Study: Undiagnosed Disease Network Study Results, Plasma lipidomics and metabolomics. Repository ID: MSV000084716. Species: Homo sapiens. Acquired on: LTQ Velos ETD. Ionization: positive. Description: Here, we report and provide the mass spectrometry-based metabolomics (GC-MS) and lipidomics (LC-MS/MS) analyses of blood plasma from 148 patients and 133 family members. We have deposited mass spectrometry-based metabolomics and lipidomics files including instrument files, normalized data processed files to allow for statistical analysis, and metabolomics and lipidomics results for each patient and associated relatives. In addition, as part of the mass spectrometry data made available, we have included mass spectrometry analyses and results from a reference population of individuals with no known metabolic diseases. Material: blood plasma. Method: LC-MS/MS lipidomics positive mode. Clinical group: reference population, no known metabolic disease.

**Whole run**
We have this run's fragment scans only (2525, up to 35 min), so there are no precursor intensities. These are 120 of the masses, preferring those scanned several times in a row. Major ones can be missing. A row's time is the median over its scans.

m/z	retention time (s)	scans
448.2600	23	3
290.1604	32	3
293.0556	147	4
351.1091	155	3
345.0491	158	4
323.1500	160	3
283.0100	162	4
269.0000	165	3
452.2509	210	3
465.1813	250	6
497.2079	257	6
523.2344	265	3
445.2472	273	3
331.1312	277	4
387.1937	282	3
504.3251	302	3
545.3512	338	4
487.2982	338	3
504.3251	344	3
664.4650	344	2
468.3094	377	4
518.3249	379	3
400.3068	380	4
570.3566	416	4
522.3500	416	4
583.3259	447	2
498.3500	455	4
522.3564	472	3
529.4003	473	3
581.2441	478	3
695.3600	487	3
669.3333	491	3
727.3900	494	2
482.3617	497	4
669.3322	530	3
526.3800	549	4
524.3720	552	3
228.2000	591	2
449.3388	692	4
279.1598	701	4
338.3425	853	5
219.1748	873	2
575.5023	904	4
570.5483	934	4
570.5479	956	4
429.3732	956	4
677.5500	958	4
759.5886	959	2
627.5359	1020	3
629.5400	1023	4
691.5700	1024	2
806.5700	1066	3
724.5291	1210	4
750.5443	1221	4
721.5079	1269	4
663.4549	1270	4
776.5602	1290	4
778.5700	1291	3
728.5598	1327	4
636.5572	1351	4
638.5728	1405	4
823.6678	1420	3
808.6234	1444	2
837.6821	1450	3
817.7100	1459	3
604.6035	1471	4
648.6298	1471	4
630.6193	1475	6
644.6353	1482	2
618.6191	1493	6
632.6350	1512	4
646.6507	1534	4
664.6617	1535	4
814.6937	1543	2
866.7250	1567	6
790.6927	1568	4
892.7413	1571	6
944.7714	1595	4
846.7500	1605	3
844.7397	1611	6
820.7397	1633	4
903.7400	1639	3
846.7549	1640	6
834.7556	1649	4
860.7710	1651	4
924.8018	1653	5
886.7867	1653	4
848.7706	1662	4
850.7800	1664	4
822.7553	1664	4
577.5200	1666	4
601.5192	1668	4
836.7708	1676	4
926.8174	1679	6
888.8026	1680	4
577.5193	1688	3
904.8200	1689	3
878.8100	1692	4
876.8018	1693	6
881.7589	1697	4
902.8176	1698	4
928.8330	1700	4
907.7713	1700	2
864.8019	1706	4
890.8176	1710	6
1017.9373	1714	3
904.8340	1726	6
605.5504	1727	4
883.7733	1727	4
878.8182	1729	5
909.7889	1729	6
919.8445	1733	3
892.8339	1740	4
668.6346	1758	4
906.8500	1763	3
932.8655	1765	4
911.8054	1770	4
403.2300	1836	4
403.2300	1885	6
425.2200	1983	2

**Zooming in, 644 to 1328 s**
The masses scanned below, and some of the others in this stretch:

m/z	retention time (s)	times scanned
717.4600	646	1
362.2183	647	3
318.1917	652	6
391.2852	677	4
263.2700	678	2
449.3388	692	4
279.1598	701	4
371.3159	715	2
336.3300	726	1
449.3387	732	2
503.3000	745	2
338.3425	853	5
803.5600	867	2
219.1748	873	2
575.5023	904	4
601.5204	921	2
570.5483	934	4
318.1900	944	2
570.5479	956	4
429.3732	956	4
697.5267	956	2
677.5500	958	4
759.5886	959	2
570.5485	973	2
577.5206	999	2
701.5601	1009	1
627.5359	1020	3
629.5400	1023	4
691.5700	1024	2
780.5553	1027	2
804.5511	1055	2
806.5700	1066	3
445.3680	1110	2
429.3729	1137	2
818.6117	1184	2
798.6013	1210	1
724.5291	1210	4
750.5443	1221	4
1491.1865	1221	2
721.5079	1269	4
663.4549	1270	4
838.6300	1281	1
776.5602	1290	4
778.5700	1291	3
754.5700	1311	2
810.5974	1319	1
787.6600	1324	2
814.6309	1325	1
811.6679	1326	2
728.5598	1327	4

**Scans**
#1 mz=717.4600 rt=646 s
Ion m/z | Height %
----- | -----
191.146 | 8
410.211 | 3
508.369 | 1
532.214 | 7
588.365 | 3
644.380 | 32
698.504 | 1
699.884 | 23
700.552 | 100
Best ion formula, uncertain: C42H61N4O6+. This scan alone may not settle the call. Some main peaks are unassigned, so the spectrum may be mixed.

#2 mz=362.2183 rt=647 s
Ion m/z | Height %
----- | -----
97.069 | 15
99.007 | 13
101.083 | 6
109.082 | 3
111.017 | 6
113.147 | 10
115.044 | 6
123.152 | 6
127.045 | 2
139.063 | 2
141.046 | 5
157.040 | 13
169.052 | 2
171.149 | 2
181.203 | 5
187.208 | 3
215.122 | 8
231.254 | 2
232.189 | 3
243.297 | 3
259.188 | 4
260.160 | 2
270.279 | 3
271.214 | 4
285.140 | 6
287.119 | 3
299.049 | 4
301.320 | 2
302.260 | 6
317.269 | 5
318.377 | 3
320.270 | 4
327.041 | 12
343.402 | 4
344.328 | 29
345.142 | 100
Ion formula C17H32NO7+; adduct and structure open. This scan alone may not settle the call. Some main peaks are unassigned, so the spectrum may be mixed.

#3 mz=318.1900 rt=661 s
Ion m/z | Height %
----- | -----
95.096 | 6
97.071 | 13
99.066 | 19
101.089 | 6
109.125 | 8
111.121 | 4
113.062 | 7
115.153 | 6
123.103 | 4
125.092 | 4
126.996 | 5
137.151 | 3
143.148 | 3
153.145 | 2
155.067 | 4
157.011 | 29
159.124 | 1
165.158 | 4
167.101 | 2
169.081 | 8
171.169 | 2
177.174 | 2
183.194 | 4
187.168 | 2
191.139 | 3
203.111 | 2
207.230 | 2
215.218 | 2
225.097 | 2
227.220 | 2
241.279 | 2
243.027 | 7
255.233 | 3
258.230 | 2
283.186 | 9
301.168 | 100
Ion formula C15H28NO6+; adduct and structure open. This scan alone may not settle the call.

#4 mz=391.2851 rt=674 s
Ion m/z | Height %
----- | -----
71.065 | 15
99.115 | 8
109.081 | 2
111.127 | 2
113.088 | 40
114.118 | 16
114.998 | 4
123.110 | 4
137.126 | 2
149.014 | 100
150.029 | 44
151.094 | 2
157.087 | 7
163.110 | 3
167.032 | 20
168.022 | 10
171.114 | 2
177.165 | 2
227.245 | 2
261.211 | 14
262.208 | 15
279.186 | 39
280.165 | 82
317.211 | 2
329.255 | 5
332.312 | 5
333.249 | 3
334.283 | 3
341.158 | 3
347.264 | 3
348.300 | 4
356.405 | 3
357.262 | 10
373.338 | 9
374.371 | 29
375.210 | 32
Best ion formula, uncertain: C24H39O4+. This scan alone may not settle the call. Some main peaks are unassigned, so the spectrum may be mixed.

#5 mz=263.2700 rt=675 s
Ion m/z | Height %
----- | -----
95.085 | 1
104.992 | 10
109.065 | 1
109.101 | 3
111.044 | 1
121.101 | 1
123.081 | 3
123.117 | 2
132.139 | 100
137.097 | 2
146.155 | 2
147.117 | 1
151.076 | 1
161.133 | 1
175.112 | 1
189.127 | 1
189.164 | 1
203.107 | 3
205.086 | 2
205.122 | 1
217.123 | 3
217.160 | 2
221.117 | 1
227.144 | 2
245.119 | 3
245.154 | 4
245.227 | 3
Best ion formula, uncertain: C14H35N2O2+.
Assigned peaks: 132.139: C7H18NO+

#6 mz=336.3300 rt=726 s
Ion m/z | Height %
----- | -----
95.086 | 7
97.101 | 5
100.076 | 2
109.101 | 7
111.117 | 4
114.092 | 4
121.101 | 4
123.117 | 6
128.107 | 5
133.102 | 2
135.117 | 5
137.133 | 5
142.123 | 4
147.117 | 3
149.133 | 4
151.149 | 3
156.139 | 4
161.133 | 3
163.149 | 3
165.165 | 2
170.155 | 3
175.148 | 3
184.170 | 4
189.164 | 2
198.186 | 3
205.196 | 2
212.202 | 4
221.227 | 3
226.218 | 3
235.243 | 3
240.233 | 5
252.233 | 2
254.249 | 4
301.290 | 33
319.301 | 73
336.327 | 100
Low-mass fragments fit 135.117 C10H15+, 128.107 C7H14NO+, 123.117 C9H15+, 121.101 C9H13+, 114.092 C6H12NO+, 111.117 C8H15+, 109.101 C8H13+, 97.101 C7H13+, 95.086 C7H11+.

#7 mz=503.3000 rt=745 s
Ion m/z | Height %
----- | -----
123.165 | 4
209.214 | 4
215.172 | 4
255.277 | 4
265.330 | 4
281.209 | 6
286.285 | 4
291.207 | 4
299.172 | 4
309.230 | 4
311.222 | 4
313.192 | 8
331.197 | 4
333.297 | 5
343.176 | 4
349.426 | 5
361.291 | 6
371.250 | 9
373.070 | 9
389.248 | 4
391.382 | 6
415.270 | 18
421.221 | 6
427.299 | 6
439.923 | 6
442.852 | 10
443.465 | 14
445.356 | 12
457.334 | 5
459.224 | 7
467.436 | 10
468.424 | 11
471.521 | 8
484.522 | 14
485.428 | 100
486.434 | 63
Best ion formula, uncertain: C27H44NaO7+. This scan alone may not settle the call.

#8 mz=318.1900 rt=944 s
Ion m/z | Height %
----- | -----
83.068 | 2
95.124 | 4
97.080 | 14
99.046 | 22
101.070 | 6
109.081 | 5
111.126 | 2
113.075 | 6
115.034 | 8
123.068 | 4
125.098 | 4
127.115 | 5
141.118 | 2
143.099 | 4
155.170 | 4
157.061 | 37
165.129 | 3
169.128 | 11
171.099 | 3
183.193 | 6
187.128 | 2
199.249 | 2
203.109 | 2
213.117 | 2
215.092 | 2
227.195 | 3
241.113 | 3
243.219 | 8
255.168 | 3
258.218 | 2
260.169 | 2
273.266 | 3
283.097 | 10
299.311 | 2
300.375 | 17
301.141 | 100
Ion formula C15H28NO6+; adduct and structure open. This scan alone may not settle the call. Some main peaks are unassigned, so the spectrum may be mixed.

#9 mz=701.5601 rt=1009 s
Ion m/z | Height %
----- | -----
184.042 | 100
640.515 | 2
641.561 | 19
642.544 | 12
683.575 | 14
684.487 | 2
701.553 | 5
Ion formula C39H78N2O6P+; adduct and structure open. This scan alone may not settle the call.

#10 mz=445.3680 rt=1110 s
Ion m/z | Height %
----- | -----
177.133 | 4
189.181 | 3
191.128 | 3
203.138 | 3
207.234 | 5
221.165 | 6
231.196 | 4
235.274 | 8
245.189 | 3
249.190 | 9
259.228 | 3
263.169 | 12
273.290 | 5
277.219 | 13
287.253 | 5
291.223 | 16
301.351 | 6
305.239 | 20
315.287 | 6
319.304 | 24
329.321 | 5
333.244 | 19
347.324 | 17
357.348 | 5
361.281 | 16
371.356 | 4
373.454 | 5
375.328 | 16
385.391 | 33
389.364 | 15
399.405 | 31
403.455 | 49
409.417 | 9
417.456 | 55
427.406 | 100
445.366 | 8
Ion formula C29H49O3+; adduct and structure open. This scan alone may not settle the call. Some main peaks are unassigned, so the spectrum may be mixed.

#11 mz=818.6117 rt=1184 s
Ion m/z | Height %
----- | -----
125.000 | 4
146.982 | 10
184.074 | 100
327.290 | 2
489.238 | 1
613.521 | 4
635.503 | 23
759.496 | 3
C48H85NO7P+; most likely C48H84NO7P as [M+H]+. No structure assigned. Likely class: Glycerophospholipids.
Assigned peaks: 184.074: C5H15NO4P+

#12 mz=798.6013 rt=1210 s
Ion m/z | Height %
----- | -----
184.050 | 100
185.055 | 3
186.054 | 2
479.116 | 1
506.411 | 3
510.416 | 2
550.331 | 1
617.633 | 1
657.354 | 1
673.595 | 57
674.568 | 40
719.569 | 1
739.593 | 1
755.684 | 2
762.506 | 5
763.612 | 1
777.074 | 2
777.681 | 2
Best ion formula, uncertain: C45H85NO8P+.
Assigned peaks: 674.568: C42H77NO3P+

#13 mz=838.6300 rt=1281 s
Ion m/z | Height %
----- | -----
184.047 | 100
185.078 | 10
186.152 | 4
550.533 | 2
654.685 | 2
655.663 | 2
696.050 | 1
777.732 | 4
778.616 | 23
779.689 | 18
Best ion formula, uncertain: C48H89NO8P+. This scan alone may not settle the call. Some main peaks are unassigned, so the spectrum may be mixed.

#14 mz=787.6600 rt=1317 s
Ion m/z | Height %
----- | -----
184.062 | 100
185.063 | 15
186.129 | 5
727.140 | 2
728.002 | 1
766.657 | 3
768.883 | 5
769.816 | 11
Best ion formula, uncertain: C45H90N2O6P+. What was isolated is the M+2 isotope of that ion.

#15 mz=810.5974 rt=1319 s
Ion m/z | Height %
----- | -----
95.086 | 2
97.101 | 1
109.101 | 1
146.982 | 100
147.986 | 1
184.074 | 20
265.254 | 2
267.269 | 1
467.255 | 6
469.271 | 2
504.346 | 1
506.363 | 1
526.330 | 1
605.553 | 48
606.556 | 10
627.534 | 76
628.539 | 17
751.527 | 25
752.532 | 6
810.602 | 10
Ion formula C44H86NNaO8P+; adduct and structure open. This scan alone may not settle the call.
Assigned peaks: 146.982: C2H5NaO4P+; 467.255: C23H41NaO6P+; 605.553: C39H73O4+; 751.527: C41H77NaO8P+ loss of C3H9N; 810.602: C44H86NNaO8P+ precursor

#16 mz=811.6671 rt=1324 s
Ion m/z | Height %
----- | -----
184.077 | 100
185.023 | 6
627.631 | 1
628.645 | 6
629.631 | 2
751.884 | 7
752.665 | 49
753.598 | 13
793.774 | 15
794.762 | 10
C47H92N2O6P+; most likely C47H91N2O6P as [M+H]+. No structure assigned. This scan alone may not settle the call.

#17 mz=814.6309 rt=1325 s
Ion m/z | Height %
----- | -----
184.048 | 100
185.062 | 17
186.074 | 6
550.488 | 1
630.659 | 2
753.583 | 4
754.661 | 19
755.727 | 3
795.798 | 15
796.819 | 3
Best ion formula, uncertain: C46H89NO8P+.

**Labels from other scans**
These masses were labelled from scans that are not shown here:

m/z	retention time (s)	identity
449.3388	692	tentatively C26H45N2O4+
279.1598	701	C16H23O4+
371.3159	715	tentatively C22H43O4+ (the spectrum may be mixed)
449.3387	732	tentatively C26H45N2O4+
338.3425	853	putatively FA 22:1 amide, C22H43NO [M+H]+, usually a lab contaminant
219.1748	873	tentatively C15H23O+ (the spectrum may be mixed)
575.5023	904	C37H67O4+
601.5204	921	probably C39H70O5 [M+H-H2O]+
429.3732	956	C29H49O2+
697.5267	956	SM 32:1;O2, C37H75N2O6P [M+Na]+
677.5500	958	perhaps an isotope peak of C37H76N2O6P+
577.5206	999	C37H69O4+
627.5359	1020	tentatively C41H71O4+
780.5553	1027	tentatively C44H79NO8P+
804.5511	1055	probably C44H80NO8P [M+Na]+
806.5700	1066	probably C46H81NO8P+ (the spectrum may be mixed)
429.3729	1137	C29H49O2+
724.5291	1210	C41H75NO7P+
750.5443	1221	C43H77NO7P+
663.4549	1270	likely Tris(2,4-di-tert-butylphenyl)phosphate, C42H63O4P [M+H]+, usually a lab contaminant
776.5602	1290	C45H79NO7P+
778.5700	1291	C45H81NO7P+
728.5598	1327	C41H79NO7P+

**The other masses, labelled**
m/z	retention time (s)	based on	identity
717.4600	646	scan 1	tentatively C42H61N4O6+ (the spectrum may be mixed)
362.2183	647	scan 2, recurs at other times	probably C17H32NO7+ (the spectrum may be mixed) (perhaps background, or a peak's tail)
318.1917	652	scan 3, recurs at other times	probably C15H28NO6+ (perhaps background, or a peak's tail)
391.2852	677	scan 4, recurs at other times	tentatively C24H39O4+ (the spectrum may be mixed) (perhaps background, or a peak's tail)
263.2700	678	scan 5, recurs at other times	tentatively C14H35N2O2+ (perhaps background, or a peak's tail)
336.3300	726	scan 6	unknown
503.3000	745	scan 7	tentatively C27H44NaO7+
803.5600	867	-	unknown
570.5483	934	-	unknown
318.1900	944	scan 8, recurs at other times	probably C15H28NO6+ (the spectrum may be mixed) (perhaps background, or a peak's tail)
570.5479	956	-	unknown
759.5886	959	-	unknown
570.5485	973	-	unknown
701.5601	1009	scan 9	probably C39H78N2O6P+
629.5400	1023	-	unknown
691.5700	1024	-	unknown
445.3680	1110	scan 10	probably C29H49O3+ (the spectrum may be mixed)
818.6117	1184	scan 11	probably C48H84NO7P [M+H]+
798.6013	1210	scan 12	tentatively C45H85NO8P+
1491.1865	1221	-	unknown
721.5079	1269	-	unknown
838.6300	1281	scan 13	tentatively C48H89NO8P+ (the spectrum may be mixed)
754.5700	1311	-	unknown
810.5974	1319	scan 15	probably C44H86NNaO8P+
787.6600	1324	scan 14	perhaps an isotope peak of C45H90N2O6P+
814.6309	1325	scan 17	tentatively C46H89NO8P+
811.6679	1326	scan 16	probably C47H91N2O6P [M+H]+